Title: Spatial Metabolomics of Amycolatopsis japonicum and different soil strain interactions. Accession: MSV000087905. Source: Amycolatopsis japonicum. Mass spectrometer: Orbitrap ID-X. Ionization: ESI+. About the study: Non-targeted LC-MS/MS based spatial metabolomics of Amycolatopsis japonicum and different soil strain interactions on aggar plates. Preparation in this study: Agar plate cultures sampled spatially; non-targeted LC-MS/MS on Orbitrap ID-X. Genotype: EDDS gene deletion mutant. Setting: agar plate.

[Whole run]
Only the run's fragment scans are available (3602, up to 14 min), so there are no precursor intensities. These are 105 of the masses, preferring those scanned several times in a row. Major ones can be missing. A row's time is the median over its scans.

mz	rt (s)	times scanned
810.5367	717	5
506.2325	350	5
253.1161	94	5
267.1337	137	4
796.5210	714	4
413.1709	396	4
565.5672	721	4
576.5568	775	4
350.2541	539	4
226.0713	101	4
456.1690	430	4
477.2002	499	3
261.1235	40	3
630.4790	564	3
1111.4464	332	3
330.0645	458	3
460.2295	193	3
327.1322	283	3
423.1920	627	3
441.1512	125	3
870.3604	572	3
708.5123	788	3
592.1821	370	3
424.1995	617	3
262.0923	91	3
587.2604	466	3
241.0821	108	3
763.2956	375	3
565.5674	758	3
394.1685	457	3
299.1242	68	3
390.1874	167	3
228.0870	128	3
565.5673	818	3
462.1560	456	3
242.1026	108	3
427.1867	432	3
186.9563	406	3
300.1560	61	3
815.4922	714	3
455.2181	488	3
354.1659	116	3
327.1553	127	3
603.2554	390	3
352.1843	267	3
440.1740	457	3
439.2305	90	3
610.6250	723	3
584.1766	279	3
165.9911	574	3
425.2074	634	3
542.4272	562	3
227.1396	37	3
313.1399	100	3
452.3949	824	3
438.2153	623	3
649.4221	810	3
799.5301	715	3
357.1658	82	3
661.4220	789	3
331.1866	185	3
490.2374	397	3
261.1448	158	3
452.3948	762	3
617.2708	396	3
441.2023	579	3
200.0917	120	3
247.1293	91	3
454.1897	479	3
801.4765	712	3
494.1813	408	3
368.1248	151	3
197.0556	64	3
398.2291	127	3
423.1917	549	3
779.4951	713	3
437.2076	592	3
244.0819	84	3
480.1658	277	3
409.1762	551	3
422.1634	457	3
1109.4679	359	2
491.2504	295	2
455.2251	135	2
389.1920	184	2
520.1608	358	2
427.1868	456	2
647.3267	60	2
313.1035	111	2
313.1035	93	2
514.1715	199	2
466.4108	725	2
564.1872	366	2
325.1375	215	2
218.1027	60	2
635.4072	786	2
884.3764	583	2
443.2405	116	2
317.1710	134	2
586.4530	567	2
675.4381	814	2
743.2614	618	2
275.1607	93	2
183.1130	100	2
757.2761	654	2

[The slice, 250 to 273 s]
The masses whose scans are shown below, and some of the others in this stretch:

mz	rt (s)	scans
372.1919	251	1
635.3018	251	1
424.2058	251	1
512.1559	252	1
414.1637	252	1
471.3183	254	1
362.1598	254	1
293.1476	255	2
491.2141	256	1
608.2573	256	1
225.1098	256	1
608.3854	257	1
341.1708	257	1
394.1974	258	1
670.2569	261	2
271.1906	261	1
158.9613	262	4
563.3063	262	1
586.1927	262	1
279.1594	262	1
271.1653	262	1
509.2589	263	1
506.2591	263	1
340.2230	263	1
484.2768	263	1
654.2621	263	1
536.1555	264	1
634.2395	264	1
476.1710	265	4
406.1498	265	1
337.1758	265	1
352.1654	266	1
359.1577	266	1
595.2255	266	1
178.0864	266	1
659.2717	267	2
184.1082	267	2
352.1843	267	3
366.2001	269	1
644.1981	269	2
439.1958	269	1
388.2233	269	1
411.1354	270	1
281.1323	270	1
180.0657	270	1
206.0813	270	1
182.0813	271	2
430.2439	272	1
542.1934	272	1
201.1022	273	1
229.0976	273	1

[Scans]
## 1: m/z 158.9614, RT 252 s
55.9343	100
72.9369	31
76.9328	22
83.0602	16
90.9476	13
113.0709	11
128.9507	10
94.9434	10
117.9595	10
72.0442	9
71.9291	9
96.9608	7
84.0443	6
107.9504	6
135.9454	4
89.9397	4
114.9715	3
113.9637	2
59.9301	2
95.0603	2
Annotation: Likely salt cluster ion. (p = 0.80)

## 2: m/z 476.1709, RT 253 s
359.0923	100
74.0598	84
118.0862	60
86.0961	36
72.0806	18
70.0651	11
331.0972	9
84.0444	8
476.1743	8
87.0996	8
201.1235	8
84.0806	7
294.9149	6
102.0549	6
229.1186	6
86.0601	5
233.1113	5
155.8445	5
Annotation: Best ion formula, uncertain: C27H26NO7+. (p = 0.68).
Ranked candidates for C27H25NO7 [M+H]+:
0.12 CNC1CC(c2c(O)c3c(c4c(O)cc(C)cc24)C(=O)c2cccc(C=O)c2C3=O)OC(C)C1O (in silico)
0.03 CNC1C(O)C(C)OC(c2cccc3c(O)c4c(=O)oc5ccc(C)c6c5c4c(c23)CC6=O)C1O (in silico)
0.85 not listed
Peak formulas, by exact mass:
70.0651 = C4H8N+
72.0806 = C4H10N+
74.0598 = C3H8NO+
84.0444 = C4H6NO+
84.0806 = C5H10N+
86.0601 = C4H8NO+
86.0961 = C5H12N+
102.0549 = C4H8NO2+
118.0862 = C5H12NO2+
331.0972 = C21H15O4+
359.0923 = C22H15O5+
476.1743 = precursor

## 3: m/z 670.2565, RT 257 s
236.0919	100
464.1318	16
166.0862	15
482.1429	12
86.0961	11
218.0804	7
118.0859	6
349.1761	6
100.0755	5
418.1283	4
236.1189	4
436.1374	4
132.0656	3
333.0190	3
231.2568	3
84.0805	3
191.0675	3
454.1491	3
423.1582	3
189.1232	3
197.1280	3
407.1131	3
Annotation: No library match. No formula scored well. Small ions: 166.0862 C9H12NO2+, 118.0859 C5H12NO2+, 86.0961 C5H12N+.

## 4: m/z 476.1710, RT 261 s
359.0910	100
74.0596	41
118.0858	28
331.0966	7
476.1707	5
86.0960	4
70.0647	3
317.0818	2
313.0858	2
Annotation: Best ion formula, uncertain: C27H26NO7+. (p = 0.68).
Ranked candidates for C27H25NO7 [M+H]+:
0.12 CNC1CC(c2c(O)c3c(c4c(O)cc(C)cc24)C(=O)c2cccc(C=O)c2C3=O)OC(C)C1O (in silico)
0.03 CNC1C(O)C(C)OC(c2cccc3c(O)c4c(=O)oc5ccc(C)c6c5c4c(c23)CC6=O)C1O (in silico)
0.85 not listed
Peak formulas, by exact mass:
74.0596 = C3H8NO+
86.0960 = C5H12N+
118.0858 = C5H12NO2+
331.0966 = C21H15O4+
359.0910 = C22H15O5+
476.1707 = precursor

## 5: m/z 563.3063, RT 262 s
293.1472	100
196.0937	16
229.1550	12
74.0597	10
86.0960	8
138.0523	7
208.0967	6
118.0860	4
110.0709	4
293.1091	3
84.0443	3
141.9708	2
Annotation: C26H44N4NaO8+; most likely C13H22N2O4 as [2M+Na]+. No structure assigned. (p = 0.92). Likely class: Carboxylic acids and derivatives. This ion alone may not settle the call.
Peak formulas, by exact mass:
74.0597 = C3H8NO+
86.0960 = C5H12N+
138.0523 = C5H9NNaO2+
208.0967 = C11H14NO3+
229.1550 = C11H21N2O3+
293.1472 = C13H22N2NaO4+

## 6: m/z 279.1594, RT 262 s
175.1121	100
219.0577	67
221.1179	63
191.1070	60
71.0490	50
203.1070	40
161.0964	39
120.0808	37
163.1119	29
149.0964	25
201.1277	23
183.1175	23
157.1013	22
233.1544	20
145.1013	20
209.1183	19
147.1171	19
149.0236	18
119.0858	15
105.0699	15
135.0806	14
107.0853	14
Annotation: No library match. No formula scored well. Mass differences fit CH2O2 to 233.1544, C5H8O4 to 147.1171. Small ions: 163.1119 C11H15O+, 157.1013 C12H13+, 149.0964 C10H13O+, 147.1171 C11H15+, 145.1013 C11H13+, 135.0806 C9H11O+, 120.0808 C8H10N+, 119.0858 C9H11+, 107.0853 C8H11+, 105.0699 C8H9+, 71.0490 C4H7O+.

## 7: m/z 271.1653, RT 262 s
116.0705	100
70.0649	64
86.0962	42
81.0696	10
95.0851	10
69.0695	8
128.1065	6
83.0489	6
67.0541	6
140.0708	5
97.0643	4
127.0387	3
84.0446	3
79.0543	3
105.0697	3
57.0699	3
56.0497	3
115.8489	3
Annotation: Appears at about the same time as scan 5, and together they fit one molecule, C13H22N2O4, as [2M+Na]+ there and [M+H]+ here. The ion is then C13H23N2O4+.
Ranked candidates for C13H22N2O4 [M+H]+:
0.10 CC(=O)NC(CC(C)C)C(=O)N1CCCC1C(=O)O
0.07 CCC(C)C(NC(C)=O)C(=O)N1CCCC1C(=O)O (in silico)
0.83 not listed
Peak formulas, by exact mass:
67.0541 = C5H7+
69.0695 = C5H9+
70.0649 = C4H8N+
81.0696 = C6H9+
83.0489 = C5H7O+
86.0962 = C5H12N+
95.0851 = C7H11+
116.0705 = C5H10NO2+
128.1065 = C7H14NO+
140.0708 = C7H10NO2+

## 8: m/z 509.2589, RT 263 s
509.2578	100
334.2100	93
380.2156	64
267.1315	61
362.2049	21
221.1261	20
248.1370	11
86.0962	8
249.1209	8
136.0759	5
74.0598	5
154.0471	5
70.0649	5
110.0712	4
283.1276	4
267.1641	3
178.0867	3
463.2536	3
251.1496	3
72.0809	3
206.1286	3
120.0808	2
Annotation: Best ion formula, uncertain: C22H38N4NaO8+. (p = 0.51).
Peak formulas, by exact mass:
70.0649 = C4H8N+
74.0598 = C3H8NO+
86.0962 = C5H12N+
110.0712 = C5H8N3+
136.0759 = C8H10NO+
154.0471 = C5H9NNaO3+
221.1261 = C10H18N2NaO2+
248.1370 = C11H19N3NaO2+
249.1209 = C11H18N2NaO3+
267.1315 = C11H20N2NaO4+
334.2100 = C16H29N3NaO3+
362.2049 = C17H29N3NaO4+
380.2156 = C17H31N3NaO5+
509.2578 = precursor

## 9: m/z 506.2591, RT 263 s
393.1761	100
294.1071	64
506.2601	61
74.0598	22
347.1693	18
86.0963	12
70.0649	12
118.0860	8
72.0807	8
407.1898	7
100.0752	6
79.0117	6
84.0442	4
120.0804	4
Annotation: Best ion formula, uncertain: C22H37N5NaO7+. (p = 0.64).
Peak formulas, by exact mass:
70.0649 = C4H8N+
72.0807 = C4H10N+
74.0598 = C3H8NO+
84.0442 = C4H6NO+
86.0963 = C5H12N+
100.0752 = C5H10NO+
118.0860 = C5H12NO2+
294.1071 = C13H19NaO6+•
347.1693 = C15H24N4NaO4+
393.1761 = C18H25N4O6+
407.1898 = C17H28N4NaO6+ (C5H9NO lost)
506.2601 = precursor

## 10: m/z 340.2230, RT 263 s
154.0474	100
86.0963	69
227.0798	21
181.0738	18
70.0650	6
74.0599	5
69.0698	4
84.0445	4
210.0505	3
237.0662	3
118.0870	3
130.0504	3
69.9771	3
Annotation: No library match. No formula scored well. Small ions: 86.0963 C5H12N+, 70.0650 C4H8N+.

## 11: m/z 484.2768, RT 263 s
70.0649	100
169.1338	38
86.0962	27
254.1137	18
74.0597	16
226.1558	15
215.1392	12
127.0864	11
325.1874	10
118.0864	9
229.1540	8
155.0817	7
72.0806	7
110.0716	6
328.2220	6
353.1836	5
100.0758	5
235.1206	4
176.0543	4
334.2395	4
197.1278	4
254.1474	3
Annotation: C22H38N5O7+; most likely C22H37N5O7 as [M+H]+. No structure assigned. (p = 0.97).
Peak formulas, by exact mass:
70.0649 = C4H8N+
72.0806 = C4H10N+
74.0597 = C3H8NO+
86.0962 = C5H12N+
100.0758 = C5H10NO+
110.0716 = C5H8N3+
118.0864 = C5H12NO2+
127.0864 = C6H11N2O+
155.0817 = C7H11N2O2+
169.1338 = C9H17N2O+
215.1392 = C10H19N2O3+
226.1558 = C11H20N3O2+
229.1540 = C11H21N2O3+
254.1137 = C11H16N3O4+
325.1874 = C15H25N4O4+
328.2220 = C16H30N3O4+

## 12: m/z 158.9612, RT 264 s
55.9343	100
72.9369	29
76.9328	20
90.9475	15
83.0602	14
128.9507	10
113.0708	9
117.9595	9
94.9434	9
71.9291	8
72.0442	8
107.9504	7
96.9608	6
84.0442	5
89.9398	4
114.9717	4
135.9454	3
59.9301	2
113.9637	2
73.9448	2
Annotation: Likely inorganic or metal-containing ion. (p = 0.80)

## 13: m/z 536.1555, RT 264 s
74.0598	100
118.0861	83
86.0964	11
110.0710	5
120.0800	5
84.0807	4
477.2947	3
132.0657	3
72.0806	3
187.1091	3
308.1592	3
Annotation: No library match. No formula scored well. Small ions: 118.0861 C5H12NO2+, 86.0964 C5H12N+, 74.0598 C3H8NO+.

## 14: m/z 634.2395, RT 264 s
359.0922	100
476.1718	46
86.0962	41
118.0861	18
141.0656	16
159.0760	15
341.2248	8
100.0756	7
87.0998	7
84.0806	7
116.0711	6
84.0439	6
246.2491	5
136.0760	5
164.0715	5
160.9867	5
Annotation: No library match. No formula scored well. Small ions: 159.0760 C6H11N2O3+, 141.0656 C6H9N2O2+, 136.0760 C8H10NO+, 118.0861 C5H12NO2+, 116.0711 C5H10NO2+, 100.0756 C5H10NO+, 86.0962 C5H12N+, 84.0806 C5H10N+, 84.0439 C4H6NO+.

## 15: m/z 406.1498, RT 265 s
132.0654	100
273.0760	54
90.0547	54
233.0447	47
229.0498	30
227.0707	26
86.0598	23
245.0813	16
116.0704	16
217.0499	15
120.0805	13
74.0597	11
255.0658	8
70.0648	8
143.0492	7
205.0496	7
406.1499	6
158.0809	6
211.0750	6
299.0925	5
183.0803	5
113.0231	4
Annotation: C20H24NO8+; most likely C20H23NO8 as [M+H]+. No structure assigned. (p = 0.84).
Peak formulas, by exact mass:
70.0648 = C4H8N+
74.0597 = C3H8NO+
86.0598 = C4H8NO+
90.0547 = C3H8NO2+
113.0231 = C5H5O3+
116.0704 = C5H10NO2+
120.0805 = C8H10N+
132.0654 = C5H10NO3+
143.0492 = C10H7O+
158.0809 = C7H12NO3+
183.0803 = C13H11O+
205.0496 = C11H9O4+
211.0750 = C14H11O2+
217.0499 = C12H9O4+
227.0707 = C14H11O3+
229.0498 = C13H9O4+
233.0447 = C12H9O5+
245.0813 = C14H13O4+
255.0658 = C15H11O4+
273.0760 = C15H13O5+
406.1499 = precursor

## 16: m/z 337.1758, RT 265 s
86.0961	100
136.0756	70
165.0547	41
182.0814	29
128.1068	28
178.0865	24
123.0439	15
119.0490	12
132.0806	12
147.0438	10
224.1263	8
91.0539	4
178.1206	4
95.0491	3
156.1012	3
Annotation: C17H25N2O5+; most likely C17H24N2O5 as [M+H]+. No structure assigned. (p = 0.97). Likely class: Carboxylic acids and derivatives.
Peak formulas, by exact mass:
86.0961 = C5H12N+
119.0490 = C8H7O+
123.0439 = C7H7O2+
128.1068 = C7H14NO+
132.0806 = C9H10N+
136.0756 = C8H10NO+
147.0438 = C9H7O2+
165.0547 = C9H9O3+
178.0865 = C10H12NO2+
182.0814 = C9H12NO3+

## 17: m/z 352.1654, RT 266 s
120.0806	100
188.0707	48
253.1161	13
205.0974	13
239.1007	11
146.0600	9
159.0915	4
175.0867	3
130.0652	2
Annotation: [M+H]+ of H-phe-trp-oh (C20H21N3O3); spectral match. c12ccccc1[nH]cc2CC(NC(=O)C(N)Cc1ccccc1)C(=O)O. Class: Organic acids and derivatives > Carboxylic acids and derivatives.
Peak formulas, by exact mass:
120.0806 = C8H10N+ phenylalanine immonium
130.0652 = C9H8N+ indolylmethyl (quinolinium)
146.0600 = C9H8NO+
159.0915 = C10H11N2+ tryptophan immonium
175.0867 = C10H11N2O+
188.0707 = C11H10NO2+
205.0974 = C11H13N2O2+

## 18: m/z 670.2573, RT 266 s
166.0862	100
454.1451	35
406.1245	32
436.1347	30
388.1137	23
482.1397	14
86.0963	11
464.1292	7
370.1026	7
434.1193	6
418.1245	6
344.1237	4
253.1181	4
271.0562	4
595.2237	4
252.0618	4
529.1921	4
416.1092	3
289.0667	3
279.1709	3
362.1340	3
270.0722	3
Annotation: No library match. No formula scored well. Small ions: 166.0862 C9H12NO2+, 86.0963 C5H12N+.

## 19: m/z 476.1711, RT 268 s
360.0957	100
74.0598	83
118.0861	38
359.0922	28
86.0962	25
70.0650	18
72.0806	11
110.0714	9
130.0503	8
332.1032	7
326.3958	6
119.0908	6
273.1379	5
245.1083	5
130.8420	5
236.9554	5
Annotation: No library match. No formula scored well. Small ions: 130.0503 C5H8NO3+, 118.0861 C5H12NO2+, 110.0714 C5H8N3+, 86.0962 C5H12N+, 74.0598 C3H8NO+, 72.0806 C4H10N+, 70.0650 C4H8N+.

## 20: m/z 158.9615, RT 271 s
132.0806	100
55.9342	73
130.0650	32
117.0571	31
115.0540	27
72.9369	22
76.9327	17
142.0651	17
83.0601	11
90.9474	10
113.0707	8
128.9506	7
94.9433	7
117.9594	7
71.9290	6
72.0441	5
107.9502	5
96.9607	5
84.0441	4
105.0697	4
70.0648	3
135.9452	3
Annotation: Likely salt cluster ion. This scan alone may not settle the call. (p = 0.78)

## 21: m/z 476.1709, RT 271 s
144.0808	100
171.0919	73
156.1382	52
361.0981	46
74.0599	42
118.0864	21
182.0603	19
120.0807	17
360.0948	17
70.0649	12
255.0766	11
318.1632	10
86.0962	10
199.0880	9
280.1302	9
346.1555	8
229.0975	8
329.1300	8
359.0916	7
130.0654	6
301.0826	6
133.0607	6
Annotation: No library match. No formula scored well. Small ions: 171.0919 C11H11N2+, 156.1382 C9H18NO+, 144.0808 C10H10N+, 130.0654 C9H8N+, 120.0807 C8H10N+, 118.0864 C5H12NO2+, 86.0962 C5H12N+, 74.0599 C3H8NO+, 70.0649 C4H8N+.

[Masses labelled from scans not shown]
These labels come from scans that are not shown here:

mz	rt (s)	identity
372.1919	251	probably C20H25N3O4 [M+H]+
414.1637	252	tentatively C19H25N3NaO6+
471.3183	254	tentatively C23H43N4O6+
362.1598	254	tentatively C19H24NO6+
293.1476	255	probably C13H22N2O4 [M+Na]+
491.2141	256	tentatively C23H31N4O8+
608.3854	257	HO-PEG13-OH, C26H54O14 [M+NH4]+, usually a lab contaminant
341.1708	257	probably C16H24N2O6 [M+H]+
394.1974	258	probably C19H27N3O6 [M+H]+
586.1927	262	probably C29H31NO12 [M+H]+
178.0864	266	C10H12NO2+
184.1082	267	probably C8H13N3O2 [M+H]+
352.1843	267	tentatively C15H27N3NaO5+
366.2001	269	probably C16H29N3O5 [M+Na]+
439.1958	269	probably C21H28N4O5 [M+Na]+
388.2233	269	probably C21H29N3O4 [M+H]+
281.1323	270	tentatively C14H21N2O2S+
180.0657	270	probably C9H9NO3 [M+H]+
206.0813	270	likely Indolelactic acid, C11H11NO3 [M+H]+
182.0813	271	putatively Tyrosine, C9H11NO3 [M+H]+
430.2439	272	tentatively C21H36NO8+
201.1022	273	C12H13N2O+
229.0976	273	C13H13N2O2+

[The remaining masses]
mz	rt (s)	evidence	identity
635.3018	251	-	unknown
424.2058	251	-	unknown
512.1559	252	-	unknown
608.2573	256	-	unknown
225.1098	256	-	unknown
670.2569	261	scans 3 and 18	unknown
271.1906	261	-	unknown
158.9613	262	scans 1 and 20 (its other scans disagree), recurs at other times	probably a salt cluster ion (perhaps background, or a peak's tail)
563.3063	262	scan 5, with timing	probably [2M+Na]+ of the molecule that gives 271.1653 (C13H22N2O4)
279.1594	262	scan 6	unknown
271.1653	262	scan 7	probably C13H22N2O4 [M+H]+
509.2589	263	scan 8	tentatively C22H38N4NaO8+
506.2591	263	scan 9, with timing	probably [M+Na]+ of the molecule that gives 484.2768 (C22H37N5O7)
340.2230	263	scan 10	unknown
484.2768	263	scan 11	probably C22H37N5O7 [M+H]+
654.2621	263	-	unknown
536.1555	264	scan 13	unknown
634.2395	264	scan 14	unknown
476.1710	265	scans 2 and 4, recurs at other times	tentatively C27H26NO7+ (perhaps background, or a peak's tail)
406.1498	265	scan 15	probably C20H23NO8 [M+H]+
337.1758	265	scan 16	probably C17H24N2O5 [M+H]+
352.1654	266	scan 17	putatively H-phe-trp-oh, C20H21N3O3 [M+H]+
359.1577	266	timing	probably [M+Na]+ of the molecule that gives 337.1758 (C17H24N2O5)
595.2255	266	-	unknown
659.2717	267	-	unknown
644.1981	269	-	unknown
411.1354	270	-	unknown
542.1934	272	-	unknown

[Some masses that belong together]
- At 262 s, 2 masses probably come from one molecule, C13H22N2O4: 271.1653 [M+H]+ and 563.3063 [2M+Na]+.
- At 263 s, 2 masses probably come from one molecule, C22H37N5O7: 484.2768 [M+H]+ and 506.2591 [M+Na]+.
- At 265 s, 2 masses probably come from one molecule, C17H24N2O5: 337.1758 [M+H]+ and 359.1577 [M+Na]+.